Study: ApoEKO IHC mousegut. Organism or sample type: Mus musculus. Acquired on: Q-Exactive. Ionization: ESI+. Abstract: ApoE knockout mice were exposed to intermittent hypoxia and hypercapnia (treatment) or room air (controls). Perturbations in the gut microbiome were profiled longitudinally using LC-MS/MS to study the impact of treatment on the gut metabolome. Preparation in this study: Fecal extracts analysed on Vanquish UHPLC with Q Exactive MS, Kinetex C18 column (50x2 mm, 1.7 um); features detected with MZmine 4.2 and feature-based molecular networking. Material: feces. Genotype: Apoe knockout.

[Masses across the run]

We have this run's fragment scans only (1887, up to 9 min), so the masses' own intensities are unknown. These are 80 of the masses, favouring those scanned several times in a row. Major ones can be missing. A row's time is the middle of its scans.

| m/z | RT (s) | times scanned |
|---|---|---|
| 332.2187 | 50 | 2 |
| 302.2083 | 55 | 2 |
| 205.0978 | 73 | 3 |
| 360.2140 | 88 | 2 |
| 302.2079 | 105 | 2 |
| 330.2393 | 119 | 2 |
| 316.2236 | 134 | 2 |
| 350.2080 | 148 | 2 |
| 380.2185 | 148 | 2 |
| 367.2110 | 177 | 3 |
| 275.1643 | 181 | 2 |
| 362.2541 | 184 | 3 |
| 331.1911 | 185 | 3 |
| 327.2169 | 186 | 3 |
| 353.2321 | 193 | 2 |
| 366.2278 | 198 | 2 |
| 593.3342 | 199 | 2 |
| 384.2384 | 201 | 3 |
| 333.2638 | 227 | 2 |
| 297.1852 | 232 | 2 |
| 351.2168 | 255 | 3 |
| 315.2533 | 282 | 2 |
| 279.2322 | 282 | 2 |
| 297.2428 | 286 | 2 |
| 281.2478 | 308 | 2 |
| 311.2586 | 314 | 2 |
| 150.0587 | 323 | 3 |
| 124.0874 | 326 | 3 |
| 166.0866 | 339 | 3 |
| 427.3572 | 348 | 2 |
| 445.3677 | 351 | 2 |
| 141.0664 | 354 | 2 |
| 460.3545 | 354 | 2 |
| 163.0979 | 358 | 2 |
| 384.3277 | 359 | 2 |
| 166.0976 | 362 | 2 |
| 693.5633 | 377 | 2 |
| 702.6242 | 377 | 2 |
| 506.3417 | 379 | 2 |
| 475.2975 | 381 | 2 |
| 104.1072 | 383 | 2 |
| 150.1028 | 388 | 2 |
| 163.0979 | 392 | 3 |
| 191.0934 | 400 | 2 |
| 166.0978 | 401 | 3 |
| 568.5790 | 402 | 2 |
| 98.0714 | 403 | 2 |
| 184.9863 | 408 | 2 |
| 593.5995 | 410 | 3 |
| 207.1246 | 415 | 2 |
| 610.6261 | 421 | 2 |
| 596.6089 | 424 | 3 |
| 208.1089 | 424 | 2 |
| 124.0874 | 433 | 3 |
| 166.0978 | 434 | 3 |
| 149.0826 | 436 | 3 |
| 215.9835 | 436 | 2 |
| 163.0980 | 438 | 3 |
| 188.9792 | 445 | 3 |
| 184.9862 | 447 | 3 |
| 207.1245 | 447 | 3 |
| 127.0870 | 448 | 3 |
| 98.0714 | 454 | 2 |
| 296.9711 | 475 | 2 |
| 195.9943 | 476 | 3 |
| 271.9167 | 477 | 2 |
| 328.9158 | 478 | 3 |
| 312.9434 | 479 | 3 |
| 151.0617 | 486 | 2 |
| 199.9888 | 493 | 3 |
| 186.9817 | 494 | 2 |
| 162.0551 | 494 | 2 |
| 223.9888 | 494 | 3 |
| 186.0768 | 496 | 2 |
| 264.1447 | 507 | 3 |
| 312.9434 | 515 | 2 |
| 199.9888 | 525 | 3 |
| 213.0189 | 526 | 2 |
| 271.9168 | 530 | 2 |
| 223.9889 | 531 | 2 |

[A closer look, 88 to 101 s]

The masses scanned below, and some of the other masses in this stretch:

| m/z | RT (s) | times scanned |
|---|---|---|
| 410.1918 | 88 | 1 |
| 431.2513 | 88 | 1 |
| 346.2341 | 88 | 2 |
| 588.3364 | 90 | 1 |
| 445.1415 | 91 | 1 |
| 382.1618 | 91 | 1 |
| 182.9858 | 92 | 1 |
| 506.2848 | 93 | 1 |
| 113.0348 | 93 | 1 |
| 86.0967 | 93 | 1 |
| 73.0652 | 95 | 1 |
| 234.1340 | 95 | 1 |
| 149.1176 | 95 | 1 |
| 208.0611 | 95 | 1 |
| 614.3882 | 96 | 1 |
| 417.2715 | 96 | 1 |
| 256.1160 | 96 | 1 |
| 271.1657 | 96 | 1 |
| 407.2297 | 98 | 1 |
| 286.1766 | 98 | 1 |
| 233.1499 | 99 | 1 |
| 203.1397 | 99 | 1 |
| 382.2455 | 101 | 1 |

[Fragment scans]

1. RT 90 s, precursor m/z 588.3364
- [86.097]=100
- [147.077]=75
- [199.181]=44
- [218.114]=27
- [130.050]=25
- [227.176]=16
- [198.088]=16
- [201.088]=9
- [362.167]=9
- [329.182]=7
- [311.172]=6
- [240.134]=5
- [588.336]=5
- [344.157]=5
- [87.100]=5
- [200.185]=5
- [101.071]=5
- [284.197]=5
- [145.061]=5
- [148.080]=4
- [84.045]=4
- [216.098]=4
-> C25H46N7O9+; most likely C25H45N7O9 as [M+H]+. No structure assigned. (p = 0.92). Likely class: Polypeptides.
Fragment ions: 84.045 = C4H6NO+ | 86.097 = C5H12N+ | 101.071 = C4H9N2O+ | 130.050 = C5H8NO3+ | 145.061 = C5H9N2O3+ | 147.077 = C5H11N2O3+ | 198.088 = C8H12N3O3+ | 199.181 = C11H23N2O+ | 201.088 = C8H13N2O4+ | 216.098 = C8H14N3O4+ | 218.114 = C8H16N3O4+ | 227.176 = C12H23N2O2+ | 240.134 = C11H18N3O3+ | 284.197 = C14H26N3O3+ | 344.157 = C13H22N5O6+ | 362.167 = C13H24N5O7+ | 588.336 = C25H46N7O9+ precursor

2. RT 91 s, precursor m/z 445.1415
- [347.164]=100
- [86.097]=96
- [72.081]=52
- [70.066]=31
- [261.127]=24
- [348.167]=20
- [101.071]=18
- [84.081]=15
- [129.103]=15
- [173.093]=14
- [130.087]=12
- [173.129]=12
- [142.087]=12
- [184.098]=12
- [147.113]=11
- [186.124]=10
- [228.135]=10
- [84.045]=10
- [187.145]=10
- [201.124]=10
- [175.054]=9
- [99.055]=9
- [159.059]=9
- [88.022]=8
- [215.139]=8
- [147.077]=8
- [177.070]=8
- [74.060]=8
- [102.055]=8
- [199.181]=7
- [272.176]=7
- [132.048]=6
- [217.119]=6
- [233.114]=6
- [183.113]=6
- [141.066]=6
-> C15H30N2O9PS+; most likely C15H29N2O9PS as [M+H]+. No structure assigned. (p = 0.71).
Fragment ions: 70.066 = C4H8N+ | 72.081 = C4H10N+ | 74.060 = C3H8NO+ | 84.045 = C4H6NO+ | 84.081 = C5H10N+ | 86.097 = C5H12N+ | 88.022 = C3H6NS+ | 99.055 = C4H7N2O+ | 101.071 = C4H9N2O+ | 102.055 = C4H8NO2+ | 129.103 = C6H13N2O+ | 130.087 = C6H12NO2+ | 132.048 = C5H10NOS+ | 141.066 = C6H9N2O2+ | 142.087 = C7H12NO2+ | 147.077 = C5H11N2O3+ | 147.113 = C6H15N2O2+ | 159.059 = C6H11N2OS+ | 173.093 = C7H13N2O3+ | 173.129 = C8H17N2O2+ | 183.113 = C9H15N2O2+ | 184.098 = C9H14NO3+ | 187.145 = C9H19N2O2+ | 199.181 = C11H23N2O+ | 201.124 = C9H17N2O3+ | 215.139 = C10H19N2O3+ | 347.164 = C15H27N2O5S+

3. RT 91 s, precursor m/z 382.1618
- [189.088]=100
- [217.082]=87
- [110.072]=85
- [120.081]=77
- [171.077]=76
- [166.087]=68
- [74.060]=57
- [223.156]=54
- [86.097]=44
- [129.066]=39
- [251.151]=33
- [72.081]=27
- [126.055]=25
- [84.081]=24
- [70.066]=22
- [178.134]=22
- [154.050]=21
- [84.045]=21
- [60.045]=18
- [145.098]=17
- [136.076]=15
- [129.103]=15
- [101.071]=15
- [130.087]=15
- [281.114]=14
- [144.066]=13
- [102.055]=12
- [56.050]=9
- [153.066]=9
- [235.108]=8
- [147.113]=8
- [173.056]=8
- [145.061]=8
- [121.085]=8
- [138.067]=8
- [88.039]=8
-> C17H24N3O7+; most likely C17H23N3O7 as [M+H]+. No structure assigned. (p = 0.95).
Candidates for C17H23N3O7 [M+H]+, with the chance of each: Asp-Thr-Phe, CC(O)C(NC(=O)C(N)CC(=O)O)C(=O)NC(Cc1ccccc1)C(=O)O, p=9% | Ser-Glu-Phe, NC(CO)C(=O)NC(CCC(=O)O)C(=O)NC(Cc1ccccc1)C(=O)O, p=7% | Glu-Ser-Phe, NC(CCC(=O)O)C(=O)NC(CO)C(=O)NC(Cc1ccccc1)C(=O)O, p=4% | other, p=80%
Fragment ions: 56.050 = C3H6N+ | 60.045 = C2H6NO+ | 70.066 = C4H8N+ | 72.081 = C4H10N+ | 74.060 = C3H8NO+ | 84.045 = C4H6NO+ | 84.081 = C5H10N+ | 86.097 = C5H12N+ | 88.039 = C3H6NO2+ | 101.071 = C4H9N2O+ | 102.055 = C4H8NO2+ | 110.072 = C5H8N3+ | 120.081 = C8H10N+ | 126.055 = C6H8NO2+ | 129.066 = C5H9N2O2+ | 129.103 = C6H13N2O+ | 130.087 = C6H12NO2+ | 136.076 = C8H10NO+ | 138.067 = C6H8N3O+ | 144.066 = C6H10NO3+ | 145.061 = C5H9N2O3+ | 145.098 = C6H13N2O2+ | 147.113 = C6H15N2O2+ | 153.066 = C7H9N2O2+ | 154.050 = C7H8NO3+ | 166.087 = C9H12NO2+ | 171.077 = C7H11N2O3+ | 173.056 = C6H9N2O4+ | 178.134 = C10H16N3+ | 189.088 = C7H13N2O4+ | 217.082 = C8H13N2O5+ | 235.108 = C12H15N2O3+ | 281.114 = C13H17N2O5+

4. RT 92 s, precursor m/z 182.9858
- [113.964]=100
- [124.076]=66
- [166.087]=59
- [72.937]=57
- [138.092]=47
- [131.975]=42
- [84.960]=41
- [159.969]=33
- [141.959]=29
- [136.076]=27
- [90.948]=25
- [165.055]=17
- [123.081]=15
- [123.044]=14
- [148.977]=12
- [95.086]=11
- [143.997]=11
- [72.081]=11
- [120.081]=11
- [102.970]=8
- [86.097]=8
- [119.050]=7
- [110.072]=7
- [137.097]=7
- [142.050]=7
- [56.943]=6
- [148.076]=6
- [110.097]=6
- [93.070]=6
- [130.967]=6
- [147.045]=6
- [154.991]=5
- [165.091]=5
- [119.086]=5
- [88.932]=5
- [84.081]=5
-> Reads as inorganic or metal-containing ion. (p = 0.80)

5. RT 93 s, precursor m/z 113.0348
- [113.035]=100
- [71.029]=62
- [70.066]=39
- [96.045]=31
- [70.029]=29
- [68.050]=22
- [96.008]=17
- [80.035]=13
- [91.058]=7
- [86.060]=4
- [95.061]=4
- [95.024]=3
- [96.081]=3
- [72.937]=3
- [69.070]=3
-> Composition C4H5N2O2+; not identified further. Much of the strong signal is not assigned to this ion.

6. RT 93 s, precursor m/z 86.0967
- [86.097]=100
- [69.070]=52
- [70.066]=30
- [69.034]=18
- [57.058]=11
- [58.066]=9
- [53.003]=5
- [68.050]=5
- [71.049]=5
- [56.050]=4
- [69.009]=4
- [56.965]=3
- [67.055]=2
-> Composition C5H12N+; not identified further. Possibly formed in the source. (p = 1.00).
Fragment ions: 56.050 = C3H6N+ | 58.066 = C3H8N+ | 69.070 = C5H9+ | 70.066 = C4H8N+ | 86.097 = C5H12N+ precursor

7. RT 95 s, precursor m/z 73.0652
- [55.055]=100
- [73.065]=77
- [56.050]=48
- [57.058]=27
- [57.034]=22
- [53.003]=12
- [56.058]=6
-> Composition C4H9O+; not identified further. (p = 0.99). Likely class: Organooxygen compounds. Possibly formed in the source.
Fragment ions: 55.055 = C4H7+ | 57.034 = C3H5O+ | 73.065 = C4H9O+ precursor

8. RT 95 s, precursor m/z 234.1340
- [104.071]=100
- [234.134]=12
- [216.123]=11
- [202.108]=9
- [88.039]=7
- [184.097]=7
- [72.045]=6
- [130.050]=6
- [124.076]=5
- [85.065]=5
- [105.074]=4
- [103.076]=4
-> [M+H]+ of C10H19NO5; best candidate, uncertain: Methyl pantothenate, COC(=O)CCNC(=O)C(O)C(C)(C)CO. (p = 0.65). Likely class: Carboxylic acids and derivatives.
Candidates for C10H19NO5 [M+H]+, with the chance of each: Methyl pantothenate, COC(=O)CCNC(=O)C(O)C(C)(C)CO, p=65% | other, p=35%
Fragment ions: 72.045 = C3H6NO+ | 85.065 = C5H9O+ | 88.039 = C3H6NO2+ | 103.076 = C5H11O2+ | 104.071 = C4H10NO2+ | 124.076 = C7H10NO+ | 130.050 = C5H8NO3+ | 184.097 = C9H14NO3+ | 202.108 = C9H16NO4+ | 216.123 = C10H18NO4+ | 234.134 = C10H20NO5+ precursor

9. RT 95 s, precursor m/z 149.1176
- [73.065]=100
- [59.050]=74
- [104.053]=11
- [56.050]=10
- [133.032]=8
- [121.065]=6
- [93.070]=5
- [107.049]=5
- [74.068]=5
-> C7H17O3+; most likely C7H16O3 as [M+H]+. No structure assigned. (p = 0.94). Likely class: Organooxygen compounds.
Fragment ions: 59.050 = C3H7O+ | 73.065 = C4H9O+

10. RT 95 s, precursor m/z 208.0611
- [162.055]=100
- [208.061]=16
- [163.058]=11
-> C10H10NO4+; most likely C10H9NO4 as [M+H]+. No structure assigned. (p = 0.92).
Fragment ions: 162.055 = C9H8NO2+ | 208.061 = C10H10NO4+ precursor

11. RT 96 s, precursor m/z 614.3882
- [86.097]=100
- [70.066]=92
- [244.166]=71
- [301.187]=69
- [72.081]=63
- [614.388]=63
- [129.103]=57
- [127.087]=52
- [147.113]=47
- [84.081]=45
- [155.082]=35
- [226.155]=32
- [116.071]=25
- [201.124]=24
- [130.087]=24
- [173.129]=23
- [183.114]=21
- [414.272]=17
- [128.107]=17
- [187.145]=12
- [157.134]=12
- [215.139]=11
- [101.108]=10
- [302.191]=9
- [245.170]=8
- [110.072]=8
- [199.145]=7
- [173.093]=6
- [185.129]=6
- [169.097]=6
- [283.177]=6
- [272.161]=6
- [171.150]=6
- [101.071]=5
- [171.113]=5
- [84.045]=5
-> C28H52N7O8+; most likely C28H51N7O8 as [M+H]+. No structure assigned. (p = 0.97). Likely class: Polypeptides.
Candidates for C28H51N7O8 [M+H]+, with the chance of each: CC(C)CC(NC(=O)C(NC(=O)C(N)C(C)C)C(C)O)C(=O)NCC(=O)N1CCCC1C(=O)NC(CCCCN)C(=O)O (in silico), p=14% | other, p=86%
Fragment ions: 70.066 = C4H8N+ | 72.081 = C4H10N+ | 84.045 = C4H6NO+ | 84.081 = C5H10N+ | 86.097 = C5H12N+ | 101.071 = C4H9N2O+ | 101.108 = C5H13N2+ | 110.072 = C5H8N3+ | 116.071 = C5H10NO2+ | 127.087 = C6H11N2O+ | 128.107 = C7H14NO+ | 129.103 = C6H13N2O+ | 130.087 = C6H12NO2+ | 147.113 = C6H15N2O2+ | 155.082 = C7H11N2O2+ | 157.134 = C8H17N2O+ | 169.097 = C8H13N2O2+ | 171.113 = C8H15N2O2+ | 171.150 = C9H19N2O+ | 173.093 = C7H13N2O3+ | 173.129 = C8H17N2O2+ | 183.114 = C9H15N2O2+ | 185.129 = C9H17N2O2+ | 187.145 = C9H19N2O2+ | 199.145 = C10H19N2O2+ | 201.124 = C9H17N2O3+ | 215.139 = C10H19N2O3+ | 226.155 = C11H20N3O2+ | 244.166 = C11H22N3O3+ | 272.161 = C12H22N3O4+ | 301.187 = C13H25N4O4+ | 414.272 = C19H36N5O5+ | 614.388 = C28H52N7O8+ precursor

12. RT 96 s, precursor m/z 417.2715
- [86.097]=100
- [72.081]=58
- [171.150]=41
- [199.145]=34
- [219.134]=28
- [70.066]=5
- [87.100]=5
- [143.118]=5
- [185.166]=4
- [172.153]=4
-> C19H37N4O6+; most likely C19H36N4O6 as [M+H]+. No structure assigned. (p = 0.99). Likely class: Polypeptides.
Candidates for C19H36N4O6 [M+H]+, with the chance of each: CCC(C)C(NC(=O)C(NC(=O)C(N)C(C)C)C(C)C)C(=O)NC(CO)C(=O)O (in silico), p=8% | CC(C)CC(NC(=O)C(NC(=O)C(N)C(C)C)C(C)C)C(=O)NC(CO)C(=O)O (in silico), p=3% | other, p=89%
Fragment ions: 70.066 = C4H8N+ | 72.081 = C4H10N+ | 86.097 = C5H12N+ | 143.118 = C7H15N2O+ | 171.150 = C9H19N2O+ | 185.166 = C10H21N2O+ | 199.145 = C10H19N2O2+ | 219.134 = C9H19N2O4+

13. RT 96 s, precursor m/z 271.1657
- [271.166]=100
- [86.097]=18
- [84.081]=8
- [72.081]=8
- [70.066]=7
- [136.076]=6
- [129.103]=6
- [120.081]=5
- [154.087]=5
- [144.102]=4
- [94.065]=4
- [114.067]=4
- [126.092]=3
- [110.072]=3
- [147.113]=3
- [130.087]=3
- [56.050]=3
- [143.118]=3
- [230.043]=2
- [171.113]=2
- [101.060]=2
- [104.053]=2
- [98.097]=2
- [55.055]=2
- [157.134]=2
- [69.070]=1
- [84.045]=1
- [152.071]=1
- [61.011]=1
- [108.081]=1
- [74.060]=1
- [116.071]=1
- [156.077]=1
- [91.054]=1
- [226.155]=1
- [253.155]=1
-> Ion formula probably C13H23N2O4+. (p = 0.50).
Fragment ions: 55.055 = C4H7+ | 56.050 = C3H6N+ | 69.070 = C5H9+ | 70.066 = C4H8N+ | 72.081 = C4H10N+ | 74.060 = C3H8NO+ | 84.045 = C4H6NO+ | 84.081 = C5H10N+ | 86.097 = C5H12N+ | 91.054 = C7H7+ | 94.065 = C6H8N+ | 98.097 = C6H12N+ | 101.060 = C5H9O2+ | 108.081 = C7H10N+ | 120.081 = C8H10N+ | 126.092 = C7H12NO+ | 129.103 = C6H13N2O+ | 130.087 = C6H12NO2+ | 136.076 = C8H10NO+ | 143.118 = C7H15N2O+ | 144.102 = C7H14NO2+ | 147.113 = C6H15N2O2+ | 152.071 = C8H10NO2+ | 154.087 = C8H12NO2+ | 157.134 = C8H17N2O+ | 171.113 = C8H15N2O2+ | 253.155 = C13H21N2O3+ | 271.166 = C13H23N2O4+ precursor

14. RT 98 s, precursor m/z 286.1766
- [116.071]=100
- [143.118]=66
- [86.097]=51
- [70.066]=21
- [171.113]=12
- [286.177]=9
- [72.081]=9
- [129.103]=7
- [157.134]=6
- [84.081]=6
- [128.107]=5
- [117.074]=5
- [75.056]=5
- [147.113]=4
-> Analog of Leucylproline (CC(C)CC(N)C(=O)N1CCCC1C(=O)O); mass difference +57.0215, +C2H3NO. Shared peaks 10, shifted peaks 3. Likely C13H23N3O4, observed as [M+H]+. The formula is firmer than the structure.
Fragment ions: 70.066 = C4H8N+ | 72.081 = C4H10N+ | 84.081 = C5H10N+ | 86.097 = C5H12N+ | 116.071 = C5H10NO2+ | 129.103 = C6H13N2O+ | 143.118 = C7H15N2O+ | 147.113 = C6H15N2O2+ | 286.177 = C13H24N3O4+ precursor

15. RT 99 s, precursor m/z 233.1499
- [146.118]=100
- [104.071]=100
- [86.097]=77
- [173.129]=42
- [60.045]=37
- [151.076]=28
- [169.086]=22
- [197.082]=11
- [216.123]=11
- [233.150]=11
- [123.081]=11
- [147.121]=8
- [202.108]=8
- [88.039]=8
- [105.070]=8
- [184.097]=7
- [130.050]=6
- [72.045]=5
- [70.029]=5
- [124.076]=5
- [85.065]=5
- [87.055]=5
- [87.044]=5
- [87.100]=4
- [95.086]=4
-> C10H21N2O4+; most likely C10H20N2O4 as [M+H]+. No structure assigned. (p = 0.97). Likely class: Carboxylic acids and derivatives.
Candidates for C10H20N2O4 [M+H]+, with the chance of each: COC(=O)C(CC(C)C)NC(=O)C(N)CO (in silico), p=10% | CCC(C)C(NC(=O)C(N)CO)C(=O)OC (in silico), p=4% | other, p=86%
Fragment ions: 60.045 = C2H6NO+ | 70.029 = C3H4NO+ | 72.045 = C3H6NO+ | 85.065 = C5H9O+ | 86.097 = C5H12N+ | 87.044 = C4H7O2+ | 87.055 = C3H7N2O+ | 88.039 = C3H6NO2+ | 95.086 = C7H11+ | 104.071 = C4H10NO2+ | 105.070 = C8H9+ | 123.081 = C8H11O+ | 124.076 = C7H10NO+ | 130.050 = C5H8NO3+ | 146.118 = C7H16NO2+ | 151.076 = C9H11O2+ | 169.086 = C9H13O3+ | 173.129 = C8H17N2O2+ | 184.097 = C9H14NO3+ | 202.108 = C9H16NO4+ | 216.123 = C10H18NO4+ | 233.150 = C10H21N2O4+ precursor

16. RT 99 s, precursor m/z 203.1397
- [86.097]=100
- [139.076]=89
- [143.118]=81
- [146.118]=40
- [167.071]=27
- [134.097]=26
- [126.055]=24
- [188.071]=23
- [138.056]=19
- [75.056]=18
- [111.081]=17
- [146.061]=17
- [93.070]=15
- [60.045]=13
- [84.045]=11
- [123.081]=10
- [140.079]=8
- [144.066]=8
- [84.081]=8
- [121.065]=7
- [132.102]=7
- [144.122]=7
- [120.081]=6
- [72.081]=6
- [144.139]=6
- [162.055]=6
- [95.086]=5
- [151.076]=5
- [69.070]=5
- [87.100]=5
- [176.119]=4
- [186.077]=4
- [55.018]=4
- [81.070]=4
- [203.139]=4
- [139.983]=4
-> C9H19N2O3+; most likely C9H18N2O3 as [M+H]+. No structure assigned. (p = 0.94).
Candidates for C9H18N2O3 [M+H]+, with the chance of each: methyl (2S,3S)-2-[(2-aminoacetyl)amino]-3-methylpentanoate, CCC(C)C(NC(=O)CN)C(=O)OC, p=11% | methyl (2S)-2-[(2-aminoacetyl)amino]-4-methylpentanoate, COC(=O)C(CC(C)C)NC(=O)CN, p=4% | other, p=85%
Fragment ions: 55.018 = C3H3O+ | 60.045 = C2H6NO+ | 69.070 = C5H9+ | 72.081 = C4H10N+ | 75.056 = C2H7N2O+ | 81.070 = C6H9+ | 84.045 = C4H6NO+ | 84.081 = C5H10N+ | 86.097 = C5H12N+ | 93.070 = C7H9+ | 95.086 = C7H11+ | 111.081 = C7H11O+ | 120.081 = C8H10N+ | 121.065 = C8H9O+ | 123.081 = C8H11O+ | 126.055 = C6H8NO2+ | 132.102 = C6H14NO2+ | 139.076 = C8H11O2+ | 143.118 = C7H15N2O+ | 144.066 = C6H10NO3+ | 144.139 = C8H18NO+ | 146.118 = C7H16NO2+ | 203.139 = C9H19N2O3+ precursor

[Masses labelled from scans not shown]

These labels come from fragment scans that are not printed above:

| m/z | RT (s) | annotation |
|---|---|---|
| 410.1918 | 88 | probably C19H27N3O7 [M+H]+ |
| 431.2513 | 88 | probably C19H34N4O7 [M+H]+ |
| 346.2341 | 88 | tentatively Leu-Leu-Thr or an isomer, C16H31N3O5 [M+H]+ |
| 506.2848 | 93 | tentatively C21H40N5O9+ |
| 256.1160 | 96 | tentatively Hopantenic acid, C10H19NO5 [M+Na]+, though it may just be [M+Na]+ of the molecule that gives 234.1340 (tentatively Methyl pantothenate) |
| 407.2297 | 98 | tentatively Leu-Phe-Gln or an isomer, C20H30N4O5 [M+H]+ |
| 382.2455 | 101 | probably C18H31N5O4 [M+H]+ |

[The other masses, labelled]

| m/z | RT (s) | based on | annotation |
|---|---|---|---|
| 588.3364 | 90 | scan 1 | probably C25H45N7O9 [M+H]+ |
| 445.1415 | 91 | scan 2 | probably C15H29N2O9PS [M+H]+ |
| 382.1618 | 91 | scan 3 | probably C17H23N3O7 [M+H]+ |
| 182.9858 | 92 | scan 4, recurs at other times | probably an inorganic or metal-containing ion (perhaps background, or a peak's tail) |
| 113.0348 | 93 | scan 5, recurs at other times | probably C4H5N2O2+ (the spectrum may be mixed) (perhaps background, or a peak's tail) |
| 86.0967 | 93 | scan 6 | C5H12N+ |
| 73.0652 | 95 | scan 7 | C4H9O+ |
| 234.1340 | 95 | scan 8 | tentatively Methyl pantothenate, C10H19NO5 [M+H]+ |
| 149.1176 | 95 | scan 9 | probably C7H16O3 [M+H]+ |
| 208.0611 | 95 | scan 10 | probably C10H9NO4 [M+H]+ |
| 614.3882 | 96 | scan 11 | probably C28H51N7O8 [M+H]+ |
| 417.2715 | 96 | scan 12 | probably C19H36N4O6 [M+H]+ |
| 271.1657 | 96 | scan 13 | tentatively C13H23N2O4+ |
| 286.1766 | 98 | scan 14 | probably C13H23N3O4 [M+H]+ |
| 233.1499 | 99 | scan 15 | probably C10H20N2O4 [M+H]+ |
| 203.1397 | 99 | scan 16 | probably C9H18N2O3 [M+H]+ |